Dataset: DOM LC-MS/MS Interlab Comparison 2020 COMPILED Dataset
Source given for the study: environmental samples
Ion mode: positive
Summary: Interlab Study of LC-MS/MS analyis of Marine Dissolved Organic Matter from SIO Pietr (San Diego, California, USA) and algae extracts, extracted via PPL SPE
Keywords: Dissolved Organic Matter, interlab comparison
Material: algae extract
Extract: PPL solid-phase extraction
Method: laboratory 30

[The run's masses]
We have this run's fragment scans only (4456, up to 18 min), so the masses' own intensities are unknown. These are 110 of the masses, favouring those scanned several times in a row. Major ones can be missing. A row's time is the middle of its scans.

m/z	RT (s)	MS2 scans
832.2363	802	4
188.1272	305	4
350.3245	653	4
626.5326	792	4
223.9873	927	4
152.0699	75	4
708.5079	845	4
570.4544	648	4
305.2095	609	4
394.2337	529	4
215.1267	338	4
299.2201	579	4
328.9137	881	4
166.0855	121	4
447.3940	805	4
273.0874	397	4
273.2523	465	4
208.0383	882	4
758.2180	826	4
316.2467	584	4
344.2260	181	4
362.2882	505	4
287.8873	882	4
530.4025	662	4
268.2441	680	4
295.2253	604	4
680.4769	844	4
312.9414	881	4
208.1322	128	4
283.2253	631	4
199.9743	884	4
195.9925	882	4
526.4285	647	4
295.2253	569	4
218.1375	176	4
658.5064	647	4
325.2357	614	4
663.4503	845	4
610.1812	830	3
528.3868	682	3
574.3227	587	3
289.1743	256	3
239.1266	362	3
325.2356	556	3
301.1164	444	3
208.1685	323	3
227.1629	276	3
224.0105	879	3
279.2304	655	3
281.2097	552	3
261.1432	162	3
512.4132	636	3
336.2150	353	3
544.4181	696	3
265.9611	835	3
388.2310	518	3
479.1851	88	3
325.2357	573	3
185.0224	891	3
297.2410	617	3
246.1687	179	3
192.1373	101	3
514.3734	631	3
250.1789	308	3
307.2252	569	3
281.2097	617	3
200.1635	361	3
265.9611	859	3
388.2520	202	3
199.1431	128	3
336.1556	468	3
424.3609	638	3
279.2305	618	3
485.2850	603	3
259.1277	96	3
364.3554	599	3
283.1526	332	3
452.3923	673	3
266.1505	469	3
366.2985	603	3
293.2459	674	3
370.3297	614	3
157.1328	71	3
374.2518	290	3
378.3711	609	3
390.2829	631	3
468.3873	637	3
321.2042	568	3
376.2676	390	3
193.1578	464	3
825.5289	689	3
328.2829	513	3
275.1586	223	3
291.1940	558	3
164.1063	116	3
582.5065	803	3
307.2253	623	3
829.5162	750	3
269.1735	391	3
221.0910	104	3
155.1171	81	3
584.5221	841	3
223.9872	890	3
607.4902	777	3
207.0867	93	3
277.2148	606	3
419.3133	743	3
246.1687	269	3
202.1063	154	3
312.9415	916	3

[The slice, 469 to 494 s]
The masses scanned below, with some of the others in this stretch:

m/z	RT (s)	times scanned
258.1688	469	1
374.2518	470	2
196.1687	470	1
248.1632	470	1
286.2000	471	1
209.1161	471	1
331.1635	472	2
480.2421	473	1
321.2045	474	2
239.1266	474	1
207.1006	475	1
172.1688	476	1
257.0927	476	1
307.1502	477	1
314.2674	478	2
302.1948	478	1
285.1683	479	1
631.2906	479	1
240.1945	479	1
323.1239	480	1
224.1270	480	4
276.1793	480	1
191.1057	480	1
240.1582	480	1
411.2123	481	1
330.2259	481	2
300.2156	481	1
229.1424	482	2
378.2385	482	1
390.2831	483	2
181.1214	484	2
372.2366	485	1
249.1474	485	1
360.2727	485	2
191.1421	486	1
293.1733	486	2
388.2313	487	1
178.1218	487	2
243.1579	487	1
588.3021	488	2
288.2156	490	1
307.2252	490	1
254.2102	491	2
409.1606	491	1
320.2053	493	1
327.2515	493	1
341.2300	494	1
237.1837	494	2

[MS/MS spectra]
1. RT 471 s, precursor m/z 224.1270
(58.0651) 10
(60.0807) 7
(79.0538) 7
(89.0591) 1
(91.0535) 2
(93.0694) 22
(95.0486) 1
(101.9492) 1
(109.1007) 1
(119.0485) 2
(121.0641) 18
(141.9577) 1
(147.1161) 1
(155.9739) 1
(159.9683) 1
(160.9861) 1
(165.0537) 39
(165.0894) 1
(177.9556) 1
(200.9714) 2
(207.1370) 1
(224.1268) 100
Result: The ion is C12H18NO3+.
Annotated peaks:
58.0651: C3H8N+
60.0807: C3H10N+
79.0538: C6H7+
91.0535: C7H7+
93.0694: C7H9+
119.0485: C8H7O+
121.0641: C8H9O+
165.0537: C9H9O3+
224.1268: C12H18NO3+ precursor

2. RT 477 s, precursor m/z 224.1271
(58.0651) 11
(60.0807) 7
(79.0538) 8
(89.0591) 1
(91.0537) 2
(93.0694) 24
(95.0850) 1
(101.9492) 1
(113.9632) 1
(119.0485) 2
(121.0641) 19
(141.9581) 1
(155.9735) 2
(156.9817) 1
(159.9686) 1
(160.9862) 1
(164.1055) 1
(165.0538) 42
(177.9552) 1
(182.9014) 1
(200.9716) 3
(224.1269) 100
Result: The ion is C12H18NO3+.
Annotated peaks:
58.0651: C3H8N+
60.0807: C3H10N+
79.0538: C6H7+
91.0537: C7H7+
93.0694: C7H9+
119.0485: C8H7O+
121.0641: C8H9O+
165.0538: C9H9O3+
224.1269: C12H18NO3+ precursor

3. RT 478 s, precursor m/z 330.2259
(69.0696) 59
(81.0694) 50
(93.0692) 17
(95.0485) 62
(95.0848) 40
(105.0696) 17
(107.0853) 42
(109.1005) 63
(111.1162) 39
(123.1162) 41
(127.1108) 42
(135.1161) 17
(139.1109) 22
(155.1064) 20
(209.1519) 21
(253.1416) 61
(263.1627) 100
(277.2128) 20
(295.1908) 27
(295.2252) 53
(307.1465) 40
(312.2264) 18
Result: Likely formula C17H28O5 ([M+NH4]+, ion C17H32NO5+).
Annotated peaks:
69.0696: C5H9+
81.0694: C6H9+
93.0692: C7H9+
95.0485: C6H7O+
95.0848: C7H11+
105.0696: C8H9+
107.0853: C8H11+
109.1005: C8H13+
111.1162: C8H15+
123.1162: C9H15+
127.1108: C8H15O+
135.1161: C10H15+
139.1109: C9H15O+
155.1064: C9H15O2+
209.1519: C13H21O2+
253.1416: C14H21O4+
263.1627: C16H23O3+

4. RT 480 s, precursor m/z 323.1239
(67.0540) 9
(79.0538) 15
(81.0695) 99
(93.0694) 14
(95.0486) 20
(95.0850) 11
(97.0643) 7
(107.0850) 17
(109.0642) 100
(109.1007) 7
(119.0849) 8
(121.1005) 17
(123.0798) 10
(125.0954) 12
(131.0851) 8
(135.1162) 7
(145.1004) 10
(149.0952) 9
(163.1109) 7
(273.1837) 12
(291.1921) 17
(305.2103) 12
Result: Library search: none. Tentative formulas, best first: C13H24O7P+, score 0.39. Small ions: 163.1109 C11H15O+, 149.0952 C10H13O+, 145.1004 C11H13+, 135.1162 C10H15+, 131.0851 C10H11+, 125.0954 C8H13O+, 123.0798 C8H11O+, 121.1005 C9H13+, 119.0849 C9H11+, 109.1007 C8H13+, 109.0642 C7H9O+, 107.0850 C8H11+, 97.0643 C6H9O+, 95.0850 C7H11+, 95.0486 C6H7O+, 93.0694 C7H9+, 81.0695 C6H9+, 79.0538 C6H7+, 67.0540 C5H7+.

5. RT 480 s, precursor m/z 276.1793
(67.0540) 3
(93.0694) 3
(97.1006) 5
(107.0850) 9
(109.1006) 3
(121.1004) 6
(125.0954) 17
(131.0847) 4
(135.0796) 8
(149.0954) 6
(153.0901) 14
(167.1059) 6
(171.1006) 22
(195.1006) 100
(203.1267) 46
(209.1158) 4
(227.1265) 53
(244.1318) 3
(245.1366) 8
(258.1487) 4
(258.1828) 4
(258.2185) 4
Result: The ion is C13H26NO5+.
Annotated peaks:
97.1006: C7H13+
107.0850: C8H11+
121.1004: C9H13+
125.0954: C8H13O+
135.0796: C9H11O+
149.0954: C10H13O+
167.1059: C10H15O2+
171.1006: C9H15O3+
195.1006: C11H15O3+
203.1267: C10H19O4+
227.1265: C12H19O4+
245.1366: C12H21O5+

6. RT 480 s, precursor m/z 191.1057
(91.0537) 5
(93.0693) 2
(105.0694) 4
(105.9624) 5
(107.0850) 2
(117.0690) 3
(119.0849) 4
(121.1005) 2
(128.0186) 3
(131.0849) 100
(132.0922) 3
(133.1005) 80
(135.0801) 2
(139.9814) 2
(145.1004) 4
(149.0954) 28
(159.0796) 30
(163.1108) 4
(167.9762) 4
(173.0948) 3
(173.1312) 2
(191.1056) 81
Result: The ion is C12H15O2+. Possibly formed in the source.
Annotated peaks:
91.0537: C7H7+
119.0849: C9H11+
131.0849: C10H11+
133.1005: C10H13+
149.0954: C10H13O+
159.0796: C11H11O+
163.1108: C11H15O+
191.1056: C12H15O2+ precursor

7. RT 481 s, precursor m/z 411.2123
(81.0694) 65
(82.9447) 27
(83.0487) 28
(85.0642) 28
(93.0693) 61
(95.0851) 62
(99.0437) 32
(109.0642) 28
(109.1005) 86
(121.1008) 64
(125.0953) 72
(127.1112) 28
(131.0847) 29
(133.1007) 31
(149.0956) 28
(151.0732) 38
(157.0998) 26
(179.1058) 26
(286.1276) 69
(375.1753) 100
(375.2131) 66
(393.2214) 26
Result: Likely formula C20H36O6 ([M+K]+, ion C20H36KO6+). Another ion of the same compound would help confirm this.
Annotated peaks:
81.0694: C6H9+
83.0487: C5H7O+
85.0642: C5H9O+
93.0693: C7H9+
95.0851: C7H11+
99.0437: C5H7O2+
109.0642: C7H9O+
109.1005: C8H13+
121.1008: C9H13+
125.0953: C8H13O+
127.1112: C8H15O+
131.0847: C10H11+
133.1007: C10H13+
149.0956: C10H13O+
157.0998: C12H13+
179.1058: C11H15O2+

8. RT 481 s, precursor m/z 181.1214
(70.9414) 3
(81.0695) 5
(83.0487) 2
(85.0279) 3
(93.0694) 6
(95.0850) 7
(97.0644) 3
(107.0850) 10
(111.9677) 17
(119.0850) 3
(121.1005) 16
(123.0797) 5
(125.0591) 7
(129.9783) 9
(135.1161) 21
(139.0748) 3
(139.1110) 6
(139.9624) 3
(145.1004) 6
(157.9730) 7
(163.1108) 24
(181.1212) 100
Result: The ion is C11H17O2+.
Structure candidates for C11H16O2 [M+H]+, most likely first:
Dihydroactinidiolide, CC1(C)CCCC2(C)OC(=O)C=C12, p=0.34
none of these, p=0.66
Annotated peaks:
81.0695: C6H9+
83.0487: C5H7O+
85.0279: C4H5O2+
93.0694: C7H9+
95.0850: C7H11+
97.0644: C6H9O+
107.0850: C8H11+
119.0850: C9H11+
121.1005: C9H13+
123.0797: C8H11O+
125.0591: C7H9O2+
135.1161: C10H15+
139.0748: C8H11O2+
139.1110: C9H15O+
145.1004: C11H13+
163.1108: C11H15O+
181.1212: C11H17O2+ precursor

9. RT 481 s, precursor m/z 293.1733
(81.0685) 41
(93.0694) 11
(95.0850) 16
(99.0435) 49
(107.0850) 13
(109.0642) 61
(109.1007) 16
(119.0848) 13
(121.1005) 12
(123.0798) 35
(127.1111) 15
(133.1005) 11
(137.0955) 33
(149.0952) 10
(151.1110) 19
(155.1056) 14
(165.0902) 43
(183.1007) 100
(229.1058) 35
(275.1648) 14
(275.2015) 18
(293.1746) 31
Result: The ion is C17H25O4+.
Annotated peaks:
81.0685: C6H9+
93.0694: C7H9+
95.0850: C7H11+
99.0435: C5H7O2+
107.0850: C8H11+
109.0642: C7H9O+
109.1007: C8H13+
119.0848: C9H11+
121.1005: C9H13+
123.0798: C8H11O+
127.1111: C8H15O+
133.1005: C10H13+
137.0955: C9H13O+
149.0952: C10H13O+
151.1110: C10H15O+
155.1056: C9H15O2+
165.0902: C10H13O2+
183.1007: C10H15O3+
293.1746: C17H25O4+ precursor

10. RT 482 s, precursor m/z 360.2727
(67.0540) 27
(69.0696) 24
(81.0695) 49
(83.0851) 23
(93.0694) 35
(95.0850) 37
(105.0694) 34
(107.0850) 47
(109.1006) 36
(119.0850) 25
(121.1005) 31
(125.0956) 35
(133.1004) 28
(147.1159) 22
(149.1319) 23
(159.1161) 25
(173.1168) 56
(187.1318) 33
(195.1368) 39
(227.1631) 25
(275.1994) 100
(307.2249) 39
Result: The ion is C19H38NO5+. Likely class: Fatty Acyls.
Annotated peaks:
67.0540: C5H7+
69.0696: C5H9+
81.0695: C6H9+
83.0851: C6H11+
93.0694: C7H9+
95.0850: C7H11+
105.0694: C8H9+
107.0850: C8H11+
109.1006: C8H13+
119.0850: C9H11+
121.1005: C9H13+
125.0956: C8H13O+
133.1004: C10H13+
147.1159: C11H15+
149.1319: C11H17+
159.1161: C12H15+
173.1168: C9H17O3+
187.1318: C10H19O3+
195.1368: C12H19O2+
227.1631: C13H23O3+
275.1994: C18H27O2+
307.2249: C19H31O3+

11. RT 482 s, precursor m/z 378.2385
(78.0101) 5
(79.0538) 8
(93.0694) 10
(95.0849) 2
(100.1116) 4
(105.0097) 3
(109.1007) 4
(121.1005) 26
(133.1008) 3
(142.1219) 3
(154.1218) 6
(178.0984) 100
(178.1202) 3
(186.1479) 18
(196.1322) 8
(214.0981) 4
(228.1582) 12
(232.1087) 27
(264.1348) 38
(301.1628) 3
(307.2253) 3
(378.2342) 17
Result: Tentatively the lipid SPBP 18:2;O2 (C18H36NO5P, [M+H]+). This spectrum alone may not be enough to confirm it.
Annotated peaks:
79.0538: C6H7+
93.0694: C7H9+
100.1116: C6H14N+
121.1005: C9H13+
154.1218: C9H16NO+
186.1479: C10H20NO2+
196.1322: C11H18NO2+
232.1087: C10H19NO3P+
264.1348: C11H23NO4P+
378.2342: C18H37NO5P+ precursor

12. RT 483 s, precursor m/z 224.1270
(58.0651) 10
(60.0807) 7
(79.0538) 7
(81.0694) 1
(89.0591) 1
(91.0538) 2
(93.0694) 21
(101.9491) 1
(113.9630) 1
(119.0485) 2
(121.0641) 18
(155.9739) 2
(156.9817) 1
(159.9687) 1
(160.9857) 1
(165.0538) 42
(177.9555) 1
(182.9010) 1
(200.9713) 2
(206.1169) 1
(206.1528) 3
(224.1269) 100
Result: The ion is C12H18NO3+.
Annotated peaks:
58.0651: C3H8N+
60.0807: C3H10N+
79.0538: C6H7+
91.0538: C7H7+
93.0694: C7H9+
119.0485: C8H7O+
121.0641: C8H9O+
165.0538: C9H9O3+
224.1269: C12H18NO3+ precursor

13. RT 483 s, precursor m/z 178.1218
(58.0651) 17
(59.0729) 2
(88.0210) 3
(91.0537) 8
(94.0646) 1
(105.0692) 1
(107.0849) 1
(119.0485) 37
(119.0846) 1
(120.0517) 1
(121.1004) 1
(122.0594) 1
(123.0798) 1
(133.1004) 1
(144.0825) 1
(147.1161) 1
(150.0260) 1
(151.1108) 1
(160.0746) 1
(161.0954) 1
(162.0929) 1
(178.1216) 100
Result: The ion is C11H16NO+.
Structure candidates for C11H16NO [M]+, most likely first:
(3-formylphenyl)methyl-trimethylazanium, C[N+](C)(C)Cc1cccc(C=O)c1, p=0.18
(2-formylphenyl)methyl-trimethylazanium, C[N+](C)(C)Cc1ccccc1C=O, p=0.18
trimethyl(phenacyl)azanium, C[N+](C)(C)CC(=O)c1ccccc1, p=0.16
(4-formylphenyl)methyl-trimethylazanium, C[N+](C)(C)Cc1ccc(C=O)cc1, p=0.04
none of these, p=0.44
Annotated peaks:
58.0651: C3H8N+
91.0537: C7H7+
119.0485: C8H7O+
178.1216: C11H16NO+ precursor

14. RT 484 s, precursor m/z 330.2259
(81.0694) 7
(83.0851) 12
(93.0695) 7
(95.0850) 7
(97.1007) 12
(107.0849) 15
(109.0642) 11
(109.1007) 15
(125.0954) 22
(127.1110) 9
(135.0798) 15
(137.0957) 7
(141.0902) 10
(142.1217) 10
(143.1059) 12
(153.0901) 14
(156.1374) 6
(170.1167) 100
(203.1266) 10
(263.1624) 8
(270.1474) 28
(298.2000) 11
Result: Best ion formula, uncertain: C17H32NO5+.
Annotated peaks:
81.0694: C6H9+
83.0851: C6H11+
93.0695: C7H9+
95.0850: C7H11+
97.1007: C7H13+
107.0849: C8H11+
109.0642: C7H9O+
109.1007: C8H13+
125.0954: C8H13O+
127.1110: C8H15O+
135.0798: C9H11O+
137.0957: C9H13O+
141.0902: C8H13O2+
143.1059: C8H15O2+
153.0901: C9H13O2+
156.1374: C9H18NO+
170.1167: C9H16NO2+
203.1266: C10H19O4+
263.1624: C16H23O3+
298.2000: C16H28NO4+

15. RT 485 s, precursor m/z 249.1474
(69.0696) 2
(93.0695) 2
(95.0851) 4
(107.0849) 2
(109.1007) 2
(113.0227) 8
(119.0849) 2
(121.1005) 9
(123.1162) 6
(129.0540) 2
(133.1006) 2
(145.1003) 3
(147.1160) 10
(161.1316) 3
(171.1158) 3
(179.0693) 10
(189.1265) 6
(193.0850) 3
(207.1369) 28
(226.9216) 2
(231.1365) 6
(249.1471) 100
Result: The ion is C15H21O3+.
Annotated peaks:
69.0696: C5H9+
93.0695: C7H9+
95.0851: C7H11+
107.0849: C8H11+
109.1007: C8H13+
113.0227: C5H5O3+
119.0849: C9H11+
121.1005: C9H13+
123.1162: C9H15+
129.0540: C6H9O3+
133.1006: C10H13+
145.1003: C11H13+
147.1160: C11H15+
161.1316: C12H17+
171.1158: C13H15+
179.0693: C10H11O3+
189.1265: C13H17O+
193.0850: C11H13O3+
207.1369: C13H19O2+
231.1365: C15H19O2+
249.1471: C15H21O3+ precursor

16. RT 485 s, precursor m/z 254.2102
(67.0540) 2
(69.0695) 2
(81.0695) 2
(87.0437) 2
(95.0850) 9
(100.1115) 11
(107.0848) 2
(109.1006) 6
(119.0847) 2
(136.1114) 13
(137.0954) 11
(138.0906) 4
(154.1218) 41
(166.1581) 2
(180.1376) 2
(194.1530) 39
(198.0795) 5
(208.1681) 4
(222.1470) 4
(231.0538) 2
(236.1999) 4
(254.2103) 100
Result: Best ion formula, uncertain: C15H28NO2+.
Annotated peaks:
81.0695: C6H9+
95.0850: C7H11+
100.1115: C6H14N+
107.0848: C8H11+
109.1006: C8H13+
119.0847: C9H11+
136.1114: C9H14N+
137.0954: C9H13O+
138.0906: C8H12NO+
154.1218: C9H16NO+
180.1376: C11H18NO+
194.1530: C12H20NO+
208.1681: C13H22NO+
236.1999: C15H26NO+
254.2103: C15H28NO2+ precursor

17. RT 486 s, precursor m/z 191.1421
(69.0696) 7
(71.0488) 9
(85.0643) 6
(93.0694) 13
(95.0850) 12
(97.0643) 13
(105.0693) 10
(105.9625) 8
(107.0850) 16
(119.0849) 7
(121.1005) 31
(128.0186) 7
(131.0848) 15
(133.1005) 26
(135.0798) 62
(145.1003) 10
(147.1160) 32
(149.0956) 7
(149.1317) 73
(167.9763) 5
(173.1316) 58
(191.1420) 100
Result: The ion is C13H19O+.
Annotated peaks:
69.0696: C5H9+
71.0488: C4H7O+
85.0643: C5H9O+
93.0694: C7H9+
95.0850: C7H11+
97.0643: C6H9O+
105.0693: C8H9+
107.0850: C8H11+
119.0849: C9H11+
121.1005: C9H13+
131.0848: C10H11+
133.1005: C10H13+
135.0798: C9H11O+
145.1003: C11H13+
147.1160: C11H15+
149.0956: C10H13O+
149.1317: C11H17+
173.1316: C13H17+
191.1420: C13H19O+ precursor

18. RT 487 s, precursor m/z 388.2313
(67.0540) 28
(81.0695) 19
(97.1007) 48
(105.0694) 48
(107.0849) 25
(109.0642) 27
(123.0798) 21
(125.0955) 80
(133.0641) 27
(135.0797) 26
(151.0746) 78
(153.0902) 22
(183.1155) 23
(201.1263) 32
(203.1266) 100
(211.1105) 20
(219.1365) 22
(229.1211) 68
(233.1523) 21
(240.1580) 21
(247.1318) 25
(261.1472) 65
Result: Best ion formula, uncertain: C19H34NO7+.
Annotated peaks:
67.0540: C5H7+
81.0695: C6H9+
97.1007: C7H13+
105.0694: C8H9+
107.0849: C8H11+
109.0642: C7H9O+
123.0798: C8H11O+
125.0955: C8H13O+
133.0641: C9H9O+
135.0797: C9H11O+
151.0746: C9H11O2+
153.0902: C9H13O2+
183.1155: C14H15+
201.1263: C14H17O+
203.1266: C10H19O4+
211.1105: C15H15O+
240.1580: C13H22NO3+
261.1472: C16H21O3+

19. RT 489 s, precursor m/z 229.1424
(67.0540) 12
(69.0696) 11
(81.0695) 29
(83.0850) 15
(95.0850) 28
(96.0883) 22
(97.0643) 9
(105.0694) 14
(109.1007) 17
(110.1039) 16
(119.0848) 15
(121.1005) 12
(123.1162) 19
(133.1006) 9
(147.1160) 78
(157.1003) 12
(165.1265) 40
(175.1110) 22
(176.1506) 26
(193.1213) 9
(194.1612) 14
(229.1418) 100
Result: Level 3: C12H20O4 | [M+H]+ | FA 12:2;O2 or isomer. The places of the oxygens and of any double bond are not determined.
Annotated peaks:
67.0540: C5H7+
69.0696: C5H9+
81.0695: C6H9+
83.0850: C6H11+
95.0850: C7H11+
97.0643: C6H9O+
105.0694: C8H9+
109.1007: C8H13+
119.0848: C9H11+
121.1005: C9H13+
123.1162: C9H15+
133.1006: C10H13+
147.1160: C11H15+
157.1003: C12H13+
165.1265: C11H17O+
175.1110: C12H15O+
193.1213: C12H17O2+
229.1418: C12H21O4+ precursor

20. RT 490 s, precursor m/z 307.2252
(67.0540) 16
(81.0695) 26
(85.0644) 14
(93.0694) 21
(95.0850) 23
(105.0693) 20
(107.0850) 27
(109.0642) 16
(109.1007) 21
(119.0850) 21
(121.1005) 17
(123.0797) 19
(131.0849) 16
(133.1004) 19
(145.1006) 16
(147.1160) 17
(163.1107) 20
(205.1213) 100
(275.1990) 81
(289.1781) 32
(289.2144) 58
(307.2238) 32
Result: The ion is C19H31O3+.
Annotated peaks:
67.0540: C5H7+
81.0695: C6H9+
85.0644: C5H9O+
93.0694: C7H9+
95.0850: C7H11+
105.0693: C8H9+
107.0850: C8H11+
109.0642: C7H9O+
109.1007: C8H13+
119.0850: C9H11+
121.1005: C9H13+
123.0797: C8H11O+
131.0849: C10H11+
133.1004: C10H13+
145.1006: C11H13+
147.1160: C11H15+
163.1107: C11H15O+
205.1213: C13H17O2+
275.1990: C18H27O2+
289.2144: C19H29O2+
307.2238: C19H31O3+ precursor

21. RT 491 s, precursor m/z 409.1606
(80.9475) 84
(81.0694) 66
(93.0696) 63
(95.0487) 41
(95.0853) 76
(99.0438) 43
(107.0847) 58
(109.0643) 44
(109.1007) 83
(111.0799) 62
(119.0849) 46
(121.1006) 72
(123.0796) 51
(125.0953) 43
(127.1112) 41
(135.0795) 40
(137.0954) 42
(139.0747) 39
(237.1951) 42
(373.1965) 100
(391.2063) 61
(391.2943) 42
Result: Best ion formula, uncertain: C19H30KO7+. Another ion of the same compound would help confirm this.
Annotated peaks:
81.0694: C6H9+
93.0696: C7H9+
95.0487: C6H7O+
95.0853: C7H11+
99.0438: C5H7O2+
107.0847: C8H11+
109.0643: C7H9O+
109.1007: C8H13+
111.0799: C7H11O+
119.0849: C9H11+
121.1006: C9H13+
123.0796: C8H11O+
125.0953: C8H13O+
127.1112: C8H15O+
135.0795: C9H11O+
137.0954: C9H13O+
139.0747: C8H11O2+

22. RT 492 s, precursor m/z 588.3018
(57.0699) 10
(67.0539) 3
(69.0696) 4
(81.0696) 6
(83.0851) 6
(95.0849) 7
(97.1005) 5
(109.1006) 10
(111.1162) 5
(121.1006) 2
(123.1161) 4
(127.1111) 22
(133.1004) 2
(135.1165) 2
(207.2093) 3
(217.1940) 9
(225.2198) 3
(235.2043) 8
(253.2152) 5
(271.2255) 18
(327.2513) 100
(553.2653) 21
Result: Best ion formula, uncertain: C25H50NO12S+. Another ion of the same compound would help confirm this.
Annotated peaks:
57.0699: C4H9+
69.0696: C5H9+
81.0696: C6H9+
83.0851: C6H11+
95.0849: C7H11+
97.1005: C7H13+
109.1006: C8H13+
111.1162: C8H15+
127.1111: C8H15O+
217.1940: C16H25+
235.2043: C16H27O+
253.2152: C16H29O2+
271.2255: C16H31O3+
327.2513: C19H35O4+
553.2653: C25H45O11S+

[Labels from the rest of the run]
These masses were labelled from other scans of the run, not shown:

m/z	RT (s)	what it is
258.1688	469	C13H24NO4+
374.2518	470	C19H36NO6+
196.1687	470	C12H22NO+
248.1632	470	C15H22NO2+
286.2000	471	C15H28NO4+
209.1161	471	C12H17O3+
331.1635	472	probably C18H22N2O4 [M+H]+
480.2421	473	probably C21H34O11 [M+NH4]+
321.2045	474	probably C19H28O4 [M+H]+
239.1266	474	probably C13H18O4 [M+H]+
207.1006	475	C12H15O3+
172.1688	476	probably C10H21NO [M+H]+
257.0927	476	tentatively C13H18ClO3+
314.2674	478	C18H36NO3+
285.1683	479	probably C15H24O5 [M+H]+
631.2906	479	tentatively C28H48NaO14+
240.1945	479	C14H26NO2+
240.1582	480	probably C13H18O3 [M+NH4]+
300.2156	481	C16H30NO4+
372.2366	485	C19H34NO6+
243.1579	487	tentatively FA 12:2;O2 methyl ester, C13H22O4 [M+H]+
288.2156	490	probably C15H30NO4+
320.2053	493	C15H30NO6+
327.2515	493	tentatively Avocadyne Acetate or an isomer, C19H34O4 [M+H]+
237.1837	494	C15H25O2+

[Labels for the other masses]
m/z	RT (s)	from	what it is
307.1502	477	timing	probably [M+Na]+ of the molecule that gives 285.1683 (C15H24O5)
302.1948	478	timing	probably [M+NH4]+ of the molecule that gives 285.1683 (C15H24O5)
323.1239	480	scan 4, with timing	probably [M+K]+ of the molecule that gives 285.1683 (C15H24O5)
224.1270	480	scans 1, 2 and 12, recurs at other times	C12H18NO3+ (perhaps background, or a peak's tail)
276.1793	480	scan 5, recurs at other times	C13H26NO5+ (perhaps background, or a peak's tail)
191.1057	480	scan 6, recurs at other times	C12H15O2+ (perhaps background, or a peak's tail)
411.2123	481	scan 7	probably C20H36O6 [M+K]+
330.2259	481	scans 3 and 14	probably C17H28O5 [M+NH4]+
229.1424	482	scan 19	tentatively FA 12:2;O2 or an isomer, C12H20O4 [M+H]+
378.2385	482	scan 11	tentatively SPBP 18:2;O2, C18H36NO5P [M+H]+
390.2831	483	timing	probably [M+NH4]+ of the molecule that gives 411.2123 (C20H36O6)
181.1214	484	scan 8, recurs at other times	C11H17O2+ (perhaps background, or a peak's tail)
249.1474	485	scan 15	C15H21O3+
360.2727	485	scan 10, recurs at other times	C19H38NO5+ (perhaps background, or a peak's tail)
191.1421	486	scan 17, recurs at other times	C13H19O+ (perhaps background, or a peak's tail)
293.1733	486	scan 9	C17H25O4+
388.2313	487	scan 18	tentatively C19H34NO7+
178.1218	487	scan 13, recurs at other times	C11H16NO+ (perhaps background, or a peak's tail)
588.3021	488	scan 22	tentatively C25H50NO12S+
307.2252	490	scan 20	C19H31O3+
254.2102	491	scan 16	tentatively C15H28NO2+
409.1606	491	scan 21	tentatively C19H30KO7+
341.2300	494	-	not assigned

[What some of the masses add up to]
- At 479 s, 4 masses probably come from one molecule, C15H24O5: 285.1683 [M+H]+, 307.1502 [M+Na]+, 302.1948 [M+NH4]+ and 323.1239 [M+K]+.
- At 481 s, 2 masses probably come from one molecule, C20H36O6: 411.2123 [M+K]+ and 390.2831 [M+NH4]+.